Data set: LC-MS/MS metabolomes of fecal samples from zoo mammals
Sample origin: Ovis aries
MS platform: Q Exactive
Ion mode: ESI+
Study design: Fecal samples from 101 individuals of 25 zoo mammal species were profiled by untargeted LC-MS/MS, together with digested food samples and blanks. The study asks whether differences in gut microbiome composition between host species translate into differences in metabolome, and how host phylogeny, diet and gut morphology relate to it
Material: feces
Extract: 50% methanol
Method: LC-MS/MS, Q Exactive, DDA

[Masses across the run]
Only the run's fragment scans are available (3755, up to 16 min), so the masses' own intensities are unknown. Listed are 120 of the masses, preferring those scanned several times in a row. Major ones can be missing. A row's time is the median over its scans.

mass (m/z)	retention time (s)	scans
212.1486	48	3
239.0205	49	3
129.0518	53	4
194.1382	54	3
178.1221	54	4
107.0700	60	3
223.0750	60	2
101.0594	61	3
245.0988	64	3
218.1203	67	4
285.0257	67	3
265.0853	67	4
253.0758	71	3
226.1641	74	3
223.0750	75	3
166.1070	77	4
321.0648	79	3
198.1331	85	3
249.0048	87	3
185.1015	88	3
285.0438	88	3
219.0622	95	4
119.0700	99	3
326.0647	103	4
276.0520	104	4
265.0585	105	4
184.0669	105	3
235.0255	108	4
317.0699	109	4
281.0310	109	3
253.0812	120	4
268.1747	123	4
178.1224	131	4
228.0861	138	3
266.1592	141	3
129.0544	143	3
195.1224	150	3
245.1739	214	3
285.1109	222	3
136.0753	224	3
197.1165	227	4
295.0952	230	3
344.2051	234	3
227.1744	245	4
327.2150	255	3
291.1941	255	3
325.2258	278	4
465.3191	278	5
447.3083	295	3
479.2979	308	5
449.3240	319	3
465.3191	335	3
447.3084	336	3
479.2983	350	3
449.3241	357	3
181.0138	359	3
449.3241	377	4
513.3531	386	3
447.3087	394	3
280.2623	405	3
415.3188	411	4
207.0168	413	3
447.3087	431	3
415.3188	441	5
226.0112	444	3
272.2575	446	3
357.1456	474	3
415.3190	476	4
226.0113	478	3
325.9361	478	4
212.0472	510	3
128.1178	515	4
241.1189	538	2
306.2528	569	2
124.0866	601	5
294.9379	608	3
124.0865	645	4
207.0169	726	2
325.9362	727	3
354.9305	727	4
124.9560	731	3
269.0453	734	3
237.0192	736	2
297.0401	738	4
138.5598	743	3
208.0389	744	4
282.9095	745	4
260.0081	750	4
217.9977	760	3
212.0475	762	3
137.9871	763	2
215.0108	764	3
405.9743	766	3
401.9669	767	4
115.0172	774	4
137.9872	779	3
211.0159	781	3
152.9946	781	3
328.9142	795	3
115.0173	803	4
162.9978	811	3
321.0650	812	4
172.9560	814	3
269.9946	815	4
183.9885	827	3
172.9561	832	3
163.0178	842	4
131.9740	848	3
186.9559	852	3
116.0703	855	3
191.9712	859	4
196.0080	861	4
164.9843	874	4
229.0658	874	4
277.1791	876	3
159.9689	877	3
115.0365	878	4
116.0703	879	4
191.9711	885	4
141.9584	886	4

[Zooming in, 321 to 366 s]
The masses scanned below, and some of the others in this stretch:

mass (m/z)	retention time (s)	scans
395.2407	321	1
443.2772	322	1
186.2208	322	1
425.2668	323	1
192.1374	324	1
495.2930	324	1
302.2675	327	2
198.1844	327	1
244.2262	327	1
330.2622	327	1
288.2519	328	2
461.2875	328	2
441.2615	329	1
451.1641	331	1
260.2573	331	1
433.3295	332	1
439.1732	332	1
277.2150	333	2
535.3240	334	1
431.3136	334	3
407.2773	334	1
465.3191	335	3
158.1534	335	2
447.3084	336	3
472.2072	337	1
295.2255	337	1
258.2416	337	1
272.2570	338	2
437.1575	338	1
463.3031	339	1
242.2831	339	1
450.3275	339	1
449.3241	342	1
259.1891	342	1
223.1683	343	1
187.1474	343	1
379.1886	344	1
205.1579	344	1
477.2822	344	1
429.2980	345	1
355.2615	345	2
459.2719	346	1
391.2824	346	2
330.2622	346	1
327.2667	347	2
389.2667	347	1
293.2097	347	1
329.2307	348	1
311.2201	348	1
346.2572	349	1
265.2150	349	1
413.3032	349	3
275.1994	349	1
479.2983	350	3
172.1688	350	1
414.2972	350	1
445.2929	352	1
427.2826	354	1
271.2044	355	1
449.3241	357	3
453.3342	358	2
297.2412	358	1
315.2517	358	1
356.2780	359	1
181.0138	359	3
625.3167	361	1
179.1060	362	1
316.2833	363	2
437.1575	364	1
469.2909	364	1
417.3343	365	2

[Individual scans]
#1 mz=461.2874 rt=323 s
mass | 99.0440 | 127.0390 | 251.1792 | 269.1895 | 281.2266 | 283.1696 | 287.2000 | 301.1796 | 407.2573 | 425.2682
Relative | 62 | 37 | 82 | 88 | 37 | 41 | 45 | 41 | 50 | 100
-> The ion is C27H41O6+. Estimated probability 0.94.
Annotated peaks:
425.2682 C27H37O4+ (loss of 2 H2O)
407.2573 C27H35O3+ (loss of 3 H2O)
301.1796 C19H25O3+
287.2000 C19H27O2+
283.1696 C19H23O2+
281.2266 C21H29+
269.1895 C19H25O+
251.1792 C19H23+
127.0390 C6H7O3+
99.0440 C5H7O2+

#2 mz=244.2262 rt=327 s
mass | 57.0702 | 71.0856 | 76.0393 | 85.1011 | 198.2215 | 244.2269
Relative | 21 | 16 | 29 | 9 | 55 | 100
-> Level 2: C14H29NO2 | [M+H]+ | CCCCCCCCCCCCNCC(=O)O Branching and double-bond position are not determined by this spectrum.
Annotated peaks:
244.2269 C14H30NO2+ (precursor)
198.2215 C13H28N+ (loss of CH2O2)
85.1011 C6H13+
76.0393 C2H6NO2+
71.0856 C5H11+
57.0702 C4H9+

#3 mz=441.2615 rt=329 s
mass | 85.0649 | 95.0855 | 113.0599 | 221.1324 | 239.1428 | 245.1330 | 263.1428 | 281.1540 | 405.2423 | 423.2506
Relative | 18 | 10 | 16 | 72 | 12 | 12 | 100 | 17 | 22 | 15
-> The ion is C27H37O5+. Estimated probability 1.00.
Annotated peaks:
405.2423 C27H33O3+ (loss of 2 H2O)
281.1540 C19H21O2+
263.1428 C19H19O+
239.1428 C17H19O+
221.1324 C17H17+
113.0599 C6H9O2+
95.0855 C7H11+
85.0649 C5H9O+

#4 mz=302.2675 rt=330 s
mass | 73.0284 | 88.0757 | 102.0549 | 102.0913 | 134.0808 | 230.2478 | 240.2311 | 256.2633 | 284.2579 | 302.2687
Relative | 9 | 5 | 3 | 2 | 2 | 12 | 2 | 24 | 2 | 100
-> C17H36NO3+; most likely C17H35NO3 as [M+H]+. No structure assigned. Estimated probability 0.74.
Annotated peaks:
302.2687 C17H36NO3+ (precursor)
284.2579 C17H34NO2+ (loss of H2O)
256.2633 C16H34NO+ (loss of CH2O2)
230.2478 C14H32NO+ (loss of C3H4O2)
134.0808 C5H12NO3+
102.0913 C5H12NO+
102.0549 C4H8NO2+
88.0757 C4H10NO+
73.0284 C3H5O2+

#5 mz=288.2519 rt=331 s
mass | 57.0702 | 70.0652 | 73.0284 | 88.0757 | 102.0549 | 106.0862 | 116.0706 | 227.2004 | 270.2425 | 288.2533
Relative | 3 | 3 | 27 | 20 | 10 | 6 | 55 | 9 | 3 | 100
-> C16H34NO3+; most likely C16H33NO3 as [M+H]+. No structure assigned. Estimated probability 0.86. Class: Carboxylic acids and derivatives.
Annotated peaks:
288.2533 C16H34NO3+ (precursor)
270.2425 C16H32NO2+ (loss of H2O)
227.2004 C14H27O2+ (loss of C2H7NO)
116.0706 C5H10NO2+
106.0862 C4H12NO2+
102.0549 C4H8NO2+
88.0757 C4H10NO+
73.0284 C3H5O2+
70.0652 C4H8N+
57.0702 C4H9+

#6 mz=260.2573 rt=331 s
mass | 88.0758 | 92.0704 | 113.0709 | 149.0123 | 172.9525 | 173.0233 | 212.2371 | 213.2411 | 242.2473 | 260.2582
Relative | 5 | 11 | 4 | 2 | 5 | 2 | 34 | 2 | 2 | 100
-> The ion is C15H34NO2+. Estimated probability 1.00.
Annotated peaks:
260.2582 C15H34NO2+ (precursor)
242.2473 C15H32NO+ (loss of H2O)
212.2371 C14H30N+ (loss of CH4O2)
92.0704 C3H10NO2+
88.0758 C4H10NO+
Chance of each structure:
0.20 N-(2-hydroxyethyl)-N-methyldodecan-1-amine oxide, CCCCCCCCCCCC[N+](C)([O-])CCO as [M+H]+
0.06 dodecyl-bis(hydroxymethyl)-methylazanium, CCCCCCCCCCCC[N+](C)(CO)CO as [M]+
0.74 other

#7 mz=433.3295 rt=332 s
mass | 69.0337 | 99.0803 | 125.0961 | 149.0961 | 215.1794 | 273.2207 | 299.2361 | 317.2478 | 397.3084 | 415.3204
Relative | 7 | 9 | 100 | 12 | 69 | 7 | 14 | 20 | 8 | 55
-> The ion is C27H45O4+. Estimated probability 0.99.
Annotated peaks:
415.3204 C27H43O3+ (loss of H2O)
397.3084 C27H41O2+ (loss of 2 H2O)
317.2478 C21H33O2+
299.2361 C21H31O+
273.2207 C19H29O+
215.1794 C16H23+
149.0961 C10H13O+
125.0961 C8H13O+
99.0803 C6H11O+
69.0337 C4H5O+

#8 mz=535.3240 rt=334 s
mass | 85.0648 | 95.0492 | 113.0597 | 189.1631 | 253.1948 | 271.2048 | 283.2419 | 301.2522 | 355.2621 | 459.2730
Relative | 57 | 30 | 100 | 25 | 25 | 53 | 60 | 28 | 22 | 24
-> C30H47O8+; most likely C30H46O8 as [M+H]+. No structure assigned. Estimated probability 0.92. Class: Steroids and steroid derivatives.
Annotated peaks:
459.2730 C27H39O6+ (loss of C3H8O2)
355.2621 C24H35O2+
301.2522 C21H33O+
283.2419 C21H31+
271.2048 C19H27O+
253.1948 C19H25+
189.1631 C14H21+
113.0597 C6H9O2+
95.0492 C6H7O+
85.0648 C5H9O+

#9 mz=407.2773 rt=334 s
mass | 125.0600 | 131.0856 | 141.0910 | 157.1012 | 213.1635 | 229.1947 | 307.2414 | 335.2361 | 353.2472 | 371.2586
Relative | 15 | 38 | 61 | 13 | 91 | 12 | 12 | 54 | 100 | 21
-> The ion is C24H39O5+. Estimated probability 1.00. Class: Steroids and steroid derivatives.
Annotated peaks:
371.2586 C24H35O3+ (loss of 2 H2O)
353.2472 C24H33O2+ (loss of 3 H2O)
335.2361 C24H31O+
307.2414 C23H31+
229.1947 C17H25+
213.1635 C16H21+
157.1012 C12H13+
141.0910 C8H13O2+
131.0856 C10H11+
125.0600 C7H9O2+

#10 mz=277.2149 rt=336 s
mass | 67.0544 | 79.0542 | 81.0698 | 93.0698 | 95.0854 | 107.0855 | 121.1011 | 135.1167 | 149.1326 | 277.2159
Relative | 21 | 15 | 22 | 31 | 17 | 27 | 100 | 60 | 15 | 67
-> The ion is C18H29O2+. Estimated probability 1.00.
Annotated peaks:
277.2159 C18H29O2+ (precursor)
149.1326 C11H17+
135.1167 C10H15+
121.1011 C9H13+
107.0855 C8H11+
95.0854 C7H11+
93.0698 C7H9+
81.0698 C6H9+
79.0542 C6H7+
67.0544 C5H7+

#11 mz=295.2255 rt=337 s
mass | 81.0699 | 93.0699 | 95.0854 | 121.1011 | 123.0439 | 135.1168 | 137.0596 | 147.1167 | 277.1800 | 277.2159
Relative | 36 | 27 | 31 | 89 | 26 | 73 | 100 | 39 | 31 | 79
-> The ion is C18H31O3+. Estimated probability 1.00.
Annotated peaks:
277.2159 C18H29O2+ (loss of H2O)
147.1167 C11H15+
137.0596 C8H9O2+
135.1168 C10H15+
123.0439 C7H7O2+
121.1011 C9H13+
95.0854 C7H11+
93.0699 C7H9+
81.0699 C6H9+

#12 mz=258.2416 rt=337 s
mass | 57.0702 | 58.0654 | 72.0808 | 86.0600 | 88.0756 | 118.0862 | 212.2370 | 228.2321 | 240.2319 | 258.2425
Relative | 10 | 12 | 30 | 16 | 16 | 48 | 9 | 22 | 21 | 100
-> The ion is C15H32NO2+. Estimated probability 0.98.
Annotated peaks:
258.2425 C15H32NO2+ (precursor)
240.2319 C15H30NO+ (loss of H2O)
228.2321 C14H30NO+ (loss of CH2O)
212.2370 C14H30N+ (loss of CH2O2)
118.0862 C5H12NO2+
88.0756 C4H10NO+
86.0600 C4H8NO+
72.0808 C4H10N+
58.0654 C3H8N+
57.0702 C4H9+

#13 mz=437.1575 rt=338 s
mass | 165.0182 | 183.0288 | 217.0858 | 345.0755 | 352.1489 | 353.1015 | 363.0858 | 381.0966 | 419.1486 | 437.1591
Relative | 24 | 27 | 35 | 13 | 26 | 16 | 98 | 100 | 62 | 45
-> The ion is C25H25O7+. Estimated probability 0.99.
Annotated peaks:
437.1591 C25H25O7+ (precursor)
419.1486 C25H23O6+ (loss of H2O)
381.0966 C21H17O7+ (loss of C4H8)
363.0858 C21H15O6+ (loss of C4H10O)
353.1015 C20H17O6+ (loss of C5H8O)
217.0858 C13H13O3+
183.0288 C8H7O5+
165.0182 C8H5O4+
Chance of each structure for C25H24O7 [M+H]+:
0.19 CC(C)=CCc1c(O)cc2c(c1O)C(=O)C1(O)c3cc4c(cc3OC1O2)OC(C)(C)C=C4
0.81 other

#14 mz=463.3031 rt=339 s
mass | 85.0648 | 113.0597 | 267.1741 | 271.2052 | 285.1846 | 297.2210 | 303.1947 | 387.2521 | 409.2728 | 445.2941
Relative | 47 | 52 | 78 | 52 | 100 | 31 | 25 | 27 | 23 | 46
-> The ion is C27H43O6+. Estimated probability 0.99.
Annotated peaks:
445.2941 C27H41O5+ (loss of H2O)
409.2728 C27H37O3+ (loss of 3 H2O)
387.2521 C24H35O4+ (loss of C3H8O2)
303.1947 C19H27O3+
297.2210 C21H29O+
285.1846 C19H25O2+
271.2052 C19H27O+
113.0597 C6H9O2+
85.0648 C5H9O+

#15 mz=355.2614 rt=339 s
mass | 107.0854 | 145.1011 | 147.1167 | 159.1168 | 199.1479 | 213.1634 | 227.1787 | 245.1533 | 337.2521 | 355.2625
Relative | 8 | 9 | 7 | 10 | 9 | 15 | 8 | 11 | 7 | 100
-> The ion is C24H35O2+. Estimated probability 1.00.
Annotated peaks:
355.2625 C24H35O2+ (precursor)
337.2521 C24H33O+ (loss of H2O)
245.1533 C16H21O2+
227.1787 C17H23+
213.1634 C16H21+
199.1479 C15H19+
159.1168 C12H15+
147.1167 C11H15+
145.1011 C11H13+
107.0854 C8H11+

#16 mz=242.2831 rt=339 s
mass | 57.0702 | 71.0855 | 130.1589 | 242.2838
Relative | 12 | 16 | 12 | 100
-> The ion is C16H36N+. Estimated probability 1.00. Class: Organonitrogen compounds.
Annotated peaks:
242.2838 C16H36N+ (precursor)
130.1589 C8H20N+
71.0855 C5H11+
57.0702 C4H9+

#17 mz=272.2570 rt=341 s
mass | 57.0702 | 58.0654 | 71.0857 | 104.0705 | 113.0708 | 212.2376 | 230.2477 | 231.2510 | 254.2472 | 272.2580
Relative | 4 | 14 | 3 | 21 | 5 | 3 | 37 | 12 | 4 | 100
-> The ion is C16H34NO2+. Estimated probability 1.00.
Annotated peaks:
272.2580 C16H34NO2+ (precursor)
254.2472 C16H32NO+ (loss of H2O)
230.2477 C14H32NO+ (loss of C2H2O)
212.2376 C14H30N+ (loss of C2H4O2)
104.0705 C4H10NO2+
71.0857 C5H11+
58.0654 C3H8N+
57.0702 C4H9+
Chance of each structure for C16H33NO2 [M+H]+:
0.30 2-(Dodecyldimethylammonio)acetate, CCCCCCCCCCCC[N+](C)(C)CC(=O)[O-]
0.07 N-dodecyl-N-(2-hydroxyethyl)acetamide, CCCCCCCCCCCCN(CCO)C(C)=O
0.63 other

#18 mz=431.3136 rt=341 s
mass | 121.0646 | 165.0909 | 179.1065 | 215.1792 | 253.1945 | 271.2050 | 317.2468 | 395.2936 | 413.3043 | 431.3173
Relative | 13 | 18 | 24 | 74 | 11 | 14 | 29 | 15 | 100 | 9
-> The ion is C27H43O4+. Estimated probability 1.00.
Annotated peaks:
431.3173 C27H43O4+ (precursor)
413.3043 C27H41O3+ (loss of H2O)
395.2936 C27H39O2+ (loss of 2 H2O)
317.2468 C21H33O2+
271.2050 C19H27O+
253.1945 C19H25+
215.1792 C16H23+
179.1065 C11H15O2+
165.0909 C10H13O2+
121.0646 C8H9O+

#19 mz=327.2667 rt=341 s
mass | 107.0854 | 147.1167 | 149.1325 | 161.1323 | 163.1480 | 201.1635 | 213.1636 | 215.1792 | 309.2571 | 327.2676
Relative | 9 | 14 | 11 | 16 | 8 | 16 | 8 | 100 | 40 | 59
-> The ion is C23H35O+. Estimated probability 1.00. Class: Steroids and steroid derivatives.
Annotated peaks:
327.2676 C23H35O+ (precursor)
309.2571 C23H33+ (loss of H2O)
215.1792 C16H23+
213.1636 C16H21+
201.1635 C15H21+
163.1480 C12H19+
161.1323 C12H17+
149.1325 C11H17+
147.1167 C11H15+
107.0854 C8H11+

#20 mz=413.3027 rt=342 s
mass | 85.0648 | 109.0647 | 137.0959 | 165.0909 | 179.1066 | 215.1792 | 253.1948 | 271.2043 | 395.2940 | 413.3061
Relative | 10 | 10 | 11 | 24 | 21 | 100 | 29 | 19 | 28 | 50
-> The ion is C27H41O3+. Estimated probability 0.99.
Annotated peaks:
413.3061 C27H41O3+ (precursor)
395.2940 C27H39O2+ (loss of H2O)
253.1948 C19H25+
215.1792 C16H23+
179.1066 C11H15O2+
165.0909 C10H13O2+
137.0959 C9H13O+
109.0647 C7H9O+
85.0648 C5H9O+

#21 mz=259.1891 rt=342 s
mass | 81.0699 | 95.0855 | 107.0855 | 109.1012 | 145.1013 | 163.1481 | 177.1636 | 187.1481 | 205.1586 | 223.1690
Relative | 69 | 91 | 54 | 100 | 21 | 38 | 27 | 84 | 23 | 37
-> C14H27O4+; most likely C14H26O4 as [M+H]+. No structure assigned. Estimated probability 0.98.
Annotated peaks:
223.1690 C14H23O2+ (loss of 2 H2O)
205.1586 C14H21O+ (loss of 3 H2O)
187.1481 C14H19+
177.1636 C13H21+
163.1481 C12H19+
145.1013 C11H13+
109.1012 C8H13+
107.0855 C8H11+
95.0855 C7H11+
81.0699 C6H9+

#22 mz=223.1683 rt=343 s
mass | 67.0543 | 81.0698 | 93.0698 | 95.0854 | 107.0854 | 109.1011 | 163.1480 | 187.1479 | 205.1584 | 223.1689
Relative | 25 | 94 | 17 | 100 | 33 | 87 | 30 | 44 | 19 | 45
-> Elutes with scan 21, and together they fit one molecule, C14H26O4, as [M+H]+ there and [M+H-2H2O]+ here. The ion is then C14H23O2+.
Annotated peaks:
223.1689 C14H23O2+ (precursor)
205.1584 C14H21O+ (loss of H2O)
187.1479 C14H19+ (loss of 2 H2O)
163.1480 C12H19+ (loss of C2H4O2)
109.1011 C8H13+
107.0854 C8H11+
95.0854 C7H11+
93.0698 C7H9+
81.0698 C6H9+
67.0543 C5H7+

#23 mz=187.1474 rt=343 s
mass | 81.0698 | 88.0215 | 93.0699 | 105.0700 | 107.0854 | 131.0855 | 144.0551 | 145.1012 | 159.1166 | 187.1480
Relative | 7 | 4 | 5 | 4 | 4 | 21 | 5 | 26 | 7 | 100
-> The ion is C14H19+. Estimated probability 0.99.
Annotated peaks:
187.1480 C14H19+ (precursor)
159.1166 C12H15+ (loss of C2H4)
145.1012 C11H13+ (loss of C3H6)
131.0855 C10H11+ (loss of C4H8)
107.0854 C8H11+ (loss of C6H8)
105.0700 C8H9+ (loss of C6H10)
93.0699 C7H9+ (loss of C7H10)
81.0698 C6H9+

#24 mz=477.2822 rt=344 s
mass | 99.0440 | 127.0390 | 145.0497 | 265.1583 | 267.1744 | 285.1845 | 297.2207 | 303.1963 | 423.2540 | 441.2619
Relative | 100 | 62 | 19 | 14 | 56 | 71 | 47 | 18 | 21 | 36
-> The ion is C27H41O7+. Estimated probability 0.98. Class: Steroids and steroid derivatives.
Annotated peaks:
441.2619 C27H37O5+ (loss of 2 H2O)
423.2540 C27H35O4+ (loss of 3 H2O)
303.1963 C19H27O3+
297.2207 C21H29O+
285.1845 C19H25O2+
267.1744 C19H23O+
145.0497 C6H9O4+
127.0390 C6H7O3+
99.0440 C5H7O2+

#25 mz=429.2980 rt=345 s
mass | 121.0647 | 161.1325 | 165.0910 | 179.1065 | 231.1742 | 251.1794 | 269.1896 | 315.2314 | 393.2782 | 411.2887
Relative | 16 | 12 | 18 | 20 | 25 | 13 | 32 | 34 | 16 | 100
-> The ion is C27H41O4+. Estimated probability 1.00.
Annotated peaks:
411.2887 C27H39O3+ (loss of H2O)
393.2782 C27H37O2+ (loss of 2 H2O)
315.2314 C21H31O2+
269.1896 C19H25O+
251.1794 C19H23+
231.1742 C16H23O+
179.1065 C11H15O2+
165.0910 C10H13O2+
161.1325 C12H17+
121.0647 C8H9O+

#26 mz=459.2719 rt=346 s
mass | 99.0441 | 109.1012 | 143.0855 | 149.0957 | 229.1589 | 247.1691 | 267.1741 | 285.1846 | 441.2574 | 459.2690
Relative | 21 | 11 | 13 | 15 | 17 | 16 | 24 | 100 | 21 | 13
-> The ion is C27H39O6+. Estimated probability 0.94.
Annotated peaks:
459.2690 C27H39O6+ (precursor)
285.1846 C19H25O2+
267.1741 C19H23O+
247.1691 C16H23O2+
229.1589 C16H21O+
149.0957 C10H13O+
143.0855 C11H11+
109.1012 C8H13+
99.0441 C5H7O2+

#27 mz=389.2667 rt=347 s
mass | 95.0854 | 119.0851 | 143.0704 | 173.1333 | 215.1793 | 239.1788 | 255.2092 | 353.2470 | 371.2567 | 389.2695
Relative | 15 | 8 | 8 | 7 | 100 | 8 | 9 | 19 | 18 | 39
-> The ion is C24H37O4+. Estimated probability 1.00.
Annotated peaks:
389.2695 C24H37O4+ (precursor)
371.2567 C24H35O3+ (loss of H2O)
353.2470 C24H33O2+ (loss of 2 H2O)
239.1788 C18H23+
215.1793 C16H23+
173.1333 C13H17+
143.0704 C7H11O3+
119.0851 C9H11+
95.0854 C7H11+

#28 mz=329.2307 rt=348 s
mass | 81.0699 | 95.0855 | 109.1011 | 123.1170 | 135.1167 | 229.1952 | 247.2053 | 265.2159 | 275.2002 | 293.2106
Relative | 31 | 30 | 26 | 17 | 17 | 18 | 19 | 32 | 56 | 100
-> The ion is C18H33O5+. Estimated probability 1.00. Class: Fatty Acyls.
Annotated peaks:
293.2106 C18H29O3+ (loss of 2 H2O)
275.2002 C18H27O2+ (loss of 3 H2O)
265.2159 C17H29O2+ (loss of CH2O2 + H2O)
247.2053 C17H27O+
229.1952 C17H25+
135.1167 C10H15+
123.1170 C9H15+
109.1011 C8H13+
95.0855 C7H11+
81.0699 C6H9+

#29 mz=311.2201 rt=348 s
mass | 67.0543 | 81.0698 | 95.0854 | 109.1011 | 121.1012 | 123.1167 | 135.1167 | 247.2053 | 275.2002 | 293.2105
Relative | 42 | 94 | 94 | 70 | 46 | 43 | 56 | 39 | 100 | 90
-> The ion is C18H31O4+. Estimated probability 1.00. Class: Fatty Acyls.
Annotated peaks:
293.2105 C18H29O3+ (loss of H2O)
275.2002 C18H27O2+ (loss of 2 H2O)
247.2053 C17H27O+ (loss of CH2O2 + H2O)
135.1167 C10H15+
123.1167 C9H15+
121.1012 C9H13+
109.1011 C8H13+
95.0854 C7H11+
81.0698 C6H9+
67.0543 C5H7+

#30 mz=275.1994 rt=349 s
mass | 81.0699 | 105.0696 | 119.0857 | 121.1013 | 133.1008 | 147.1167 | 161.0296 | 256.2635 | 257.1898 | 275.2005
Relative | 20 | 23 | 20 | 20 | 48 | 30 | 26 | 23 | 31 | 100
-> The ion is C18H27O2+. Possibly formed in the source. Estimated probability 1.00.
Annotated peaks:
275.2005 C18H27O2+ (precursor)
257.1898 C18H25O+ (loss of H2O)
147.1167 C11H15+
133.1008 C10H13+
121.1013 C9H13+
119.0857 C9H11+
105.0696 C8H9+
81.0699 C6H9+

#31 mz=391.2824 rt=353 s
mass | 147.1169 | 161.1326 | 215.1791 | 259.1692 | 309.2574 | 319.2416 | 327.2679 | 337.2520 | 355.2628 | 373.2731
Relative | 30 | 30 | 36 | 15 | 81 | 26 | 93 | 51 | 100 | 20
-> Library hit: 12-Ketolithocholic acid; C24H38O4; [M+H]+; C1(O)CCC2(C)C(CCC3C2CC(=O)C2(C)C(C(C)CCC(=O)O)CCC32)C1.
Annotated peaks:
373.2731 C24H37O3+ (loss of H2O)
355.2628 C24H35O2+ (loss of 2 H2O)
337.2520 C24H33O+ (loss of 3 H2O)
327.2679 C23H35O+ (loss of CH2O2 + H2O)
319.2416 C24H31+
309.2574 C23H33+
259.1692 C17H23O2+
215.1791 C16H23+
161.1326 C12H17+
147.1169 C11H15+

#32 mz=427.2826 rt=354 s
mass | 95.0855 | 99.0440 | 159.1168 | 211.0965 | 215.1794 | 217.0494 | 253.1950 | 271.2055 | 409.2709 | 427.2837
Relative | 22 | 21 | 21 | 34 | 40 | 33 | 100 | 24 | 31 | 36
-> The ion is C27H39O4+. Estimated probability 0.98.
Annotated peaks:
427.2837 C27H39O4+ (precursor)
271.2055 C19H27O+
253.1950 C19H25+
217.0494 C12H9O4+
215.1794 C16H23+
211.0965 C11H15O4+
159.1168 C12H15+
99.0440 C5H7O2+
95.0855 C7H11+

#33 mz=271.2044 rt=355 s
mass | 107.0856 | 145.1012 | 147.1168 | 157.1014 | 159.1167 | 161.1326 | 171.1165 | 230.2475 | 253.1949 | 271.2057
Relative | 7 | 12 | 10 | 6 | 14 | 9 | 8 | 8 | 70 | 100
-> The ion is C19H27O+. Estimated probability 1.00. Class: Steroids and steroid derivatives.
Annotated peaks:
271.2057 C19H27O+ (precursor)
253.1949 C19H25+ (loss of H2O)
171.1165 C13H15+
161.1326 C12H17+
159.1167 C12H15+
157.1014 C12H13+
147.1168 C11H15+
145.1012 C11H13+
107.0856 C8H11+

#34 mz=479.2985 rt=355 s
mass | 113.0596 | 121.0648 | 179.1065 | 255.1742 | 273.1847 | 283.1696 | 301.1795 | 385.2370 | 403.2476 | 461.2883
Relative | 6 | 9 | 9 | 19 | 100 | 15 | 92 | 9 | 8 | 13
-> The ion is C27H43O7+. Estimated probability 1.00.
Annotated peaks:
461.2883 C27H41O6+ (loss of H2O)
403.2476 C24H35O5+ (loss of C3H8O2)
385.2370 C24H33O4+
301.1795 C19H25O3+
273.1847 C18H25O2+
255.1742 C18H23O+
179.1065 C11H15O2+
121.0648 C8H9O+
113.0596 C6H9O2+

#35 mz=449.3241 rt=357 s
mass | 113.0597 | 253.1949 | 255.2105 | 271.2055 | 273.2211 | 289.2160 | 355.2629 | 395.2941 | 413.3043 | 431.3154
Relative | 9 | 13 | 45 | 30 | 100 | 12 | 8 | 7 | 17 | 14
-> The ion is C27H45O5+. Estimated probability 0.99.
Annotated peaks:
431.3154 C27H43O4+ (loss of H2O)
413.3043 C27H41O3+ (loss of 2 H2O)
395.2941 C27H39O2+ (loss of 3 H2O)
355.2629 C24H35O2+
289.2160 C19H29O2+
273.2211 C19H29O+
271.2055 C19H27O+
255.2105 C19H27+
113.0597 C6H9O2+

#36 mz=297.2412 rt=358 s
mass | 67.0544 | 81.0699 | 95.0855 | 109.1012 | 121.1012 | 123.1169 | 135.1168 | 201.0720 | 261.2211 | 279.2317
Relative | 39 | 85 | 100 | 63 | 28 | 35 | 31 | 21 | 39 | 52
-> The ion is C18H33O3+. Estimated probability 1.00.
Annotated peaks:
279.2317 C18H31O2+ (loss of H2O)
261.2211 C18H29O+ (loss of 2 H2O)
135.1168 C10H15+
123.1169 C9H15+
121.1012 C9H13+
109.1012 C8H13+
95.0855 C7H11+
81.0699 C6H9+
67.0544 C5H7+

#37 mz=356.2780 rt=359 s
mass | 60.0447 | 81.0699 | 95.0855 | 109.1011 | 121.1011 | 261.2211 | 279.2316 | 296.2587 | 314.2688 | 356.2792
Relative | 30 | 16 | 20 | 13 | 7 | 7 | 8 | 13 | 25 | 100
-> The ion is C20H38NO4+. Estimated probability 1.00.
Annotated peaks:
356.2792 C20H38NO4+ (precursor)
314.2688 C18H36NO3+ (loss of C2H2O)
296.2587 C18H34NO2+ (loss of C2H4O2)
279.2316 C18H31O2+ (loss of C2H7NO2)
261.2211 C18H29O+
121.1011 C9H13+
109.1011 C8H13+
95.0855 C7H11+
81.0699 C6H9+
60.0447 C2H6NO+

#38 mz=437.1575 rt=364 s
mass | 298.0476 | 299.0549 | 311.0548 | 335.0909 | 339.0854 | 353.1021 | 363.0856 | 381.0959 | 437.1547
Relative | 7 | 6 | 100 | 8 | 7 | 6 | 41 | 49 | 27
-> C25H25O7+; most likely C25H24O7 as [M+H]+. No structure assigned. Estimated probability 0.70.
Annotated peaks:
437.1547 C25H25O7+ (precursor)
381.0959 C21H17O7+ (loss of C4H8)
363.0856 C21H15O6+ (loss of C4H10O)
353.1021 C20H17O6+ (loss of C5H8O)
339.0854 C19H15O6+ (loss of C6H10O)
335.0909 C20H15O5+
311.0548 C17H11O6+
299.0549 C16H11O6+

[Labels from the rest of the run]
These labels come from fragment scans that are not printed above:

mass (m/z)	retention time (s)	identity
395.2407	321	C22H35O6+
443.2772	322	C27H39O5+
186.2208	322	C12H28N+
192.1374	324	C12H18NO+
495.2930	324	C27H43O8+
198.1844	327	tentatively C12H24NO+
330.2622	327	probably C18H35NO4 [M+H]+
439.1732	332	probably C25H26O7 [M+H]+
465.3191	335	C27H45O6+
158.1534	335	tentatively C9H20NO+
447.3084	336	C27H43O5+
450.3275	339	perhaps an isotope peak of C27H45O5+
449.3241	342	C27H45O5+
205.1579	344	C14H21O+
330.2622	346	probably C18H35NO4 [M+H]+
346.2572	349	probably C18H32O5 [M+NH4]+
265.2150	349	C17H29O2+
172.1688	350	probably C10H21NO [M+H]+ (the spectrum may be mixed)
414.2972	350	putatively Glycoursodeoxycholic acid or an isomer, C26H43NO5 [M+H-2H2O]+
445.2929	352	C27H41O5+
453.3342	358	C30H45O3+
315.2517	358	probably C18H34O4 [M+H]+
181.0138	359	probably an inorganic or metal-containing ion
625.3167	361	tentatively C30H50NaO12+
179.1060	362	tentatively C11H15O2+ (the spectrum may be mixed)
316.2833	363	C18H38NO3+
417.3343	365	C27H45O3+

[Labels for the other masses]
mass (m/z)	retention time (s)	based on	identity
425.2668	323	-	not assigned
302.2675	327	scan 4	probably C17H35NO3 [M+H]+
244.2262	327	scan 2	putatively CCCCCCCCCCCCNCC(=O)O or an isomer, C14H29NO2 [M+H]+, usually a lab contaminant
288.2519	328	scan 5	probably C16H33NO3 [M+H]+
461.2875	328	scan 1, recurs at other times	C27H41O6+ (perhaps background, or a peak's tail)
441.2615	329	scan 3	C27H37O5+
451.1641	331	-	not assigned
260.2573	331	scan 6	C15H34NO2+
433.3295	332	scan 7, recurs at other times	C27H45O4+ (perhaps background, or a peak's tail)
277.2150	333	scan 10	C18H29O2+
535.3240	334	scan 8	probably C30H46O8 [M+H]+
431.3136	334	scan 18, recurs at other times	C27H43O4+ (perhaps background, or a peak's tail)
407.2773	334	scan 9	C24H39O5+
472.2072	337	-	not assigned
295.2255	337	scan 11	C18H31O3+
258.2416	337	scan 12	C15H32NO2+
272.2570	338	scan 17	C16H34NO2+
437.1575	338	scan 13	C25H25O7+
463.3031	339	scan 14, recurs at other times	C27H43O6+ (perhaps background, or a peak's tail)
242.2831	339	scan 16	C16H36N+
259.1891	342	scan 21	probably C14H26O4 [M+H]+
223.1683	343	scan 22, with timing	probably [M+H-2H2O]+ of the molecule that gives 259.1891 (C14H26O4)
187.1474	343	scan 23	C14H19+
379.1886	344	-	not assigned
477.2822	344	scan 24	C27H41O7+
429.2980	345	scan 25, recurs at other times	C27H41O4+ (perhaps background, or a peak's tail)
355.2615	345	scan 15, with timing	probably [M+H-2H2O]+ of the molecule that gives 391.2824 (putatively 12-Ketolithocholic acid)
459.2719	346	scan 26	C27H39O6+
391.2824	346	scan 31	putatively 12-Ketolithocholic acid, C24H38O4 [M+H]+
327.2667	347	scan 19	C23H35O+
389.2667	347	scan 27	C24H37O4+
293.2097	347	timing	probably [M+H-2H2O]+ of the molecule that gives 346.2572 (C18H32O5)
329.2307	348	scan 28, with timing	probably [M+H]+ of the molecule that gives 346.2572 (C18H32O5)
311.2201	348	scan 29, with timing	probably [M+H-H2O]+ of the molecule that gives 346.2572 (C18H32O5)
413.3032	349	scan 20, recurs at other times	C27H41O3+ (perhaps background, or a peak's tail)
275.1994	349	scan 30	C18H27O2+
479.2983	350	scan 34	C27H43O7+
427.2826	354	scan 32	C27H39O4+
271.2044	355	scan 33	C19H27O+
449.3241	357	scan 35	C27H45O5+
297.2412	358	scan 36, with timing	probably [M+H-H2O]+ of the molecule that gives 315.2517 (C18H34O4)
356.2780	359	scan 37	C20H38NO4+
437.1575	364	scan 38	probably C25H24O7 [M+H]+
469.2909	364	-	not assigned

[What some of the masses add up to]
- At 342 s, 2 masses probably come from one molecule, C14H26O4: 259.1891 [M+H]+ and 223.1683 [M+H-2H2O]+.
- At 346 s, 2 masses probably come from one molecule, putatively 12-Ketolithocholic acid (C24H38O4): 391.2824 [M+H]+ and 355.2615 [M+H-2H2O]+.
- At 349 s, 4 masses probably come from one molecule, C18H32O5: 346.2572 [M+NH4]+, 329.2307 [M+H]+, 311.2201 [M+H-H2O]+ and 293.2097 [M+H-2H2O]+.
- At 358 s, 2 masses probably come from one molecule, C18H34O4: 315.2517 [M+H]+ and 297.2412 [M+H-H2O]+.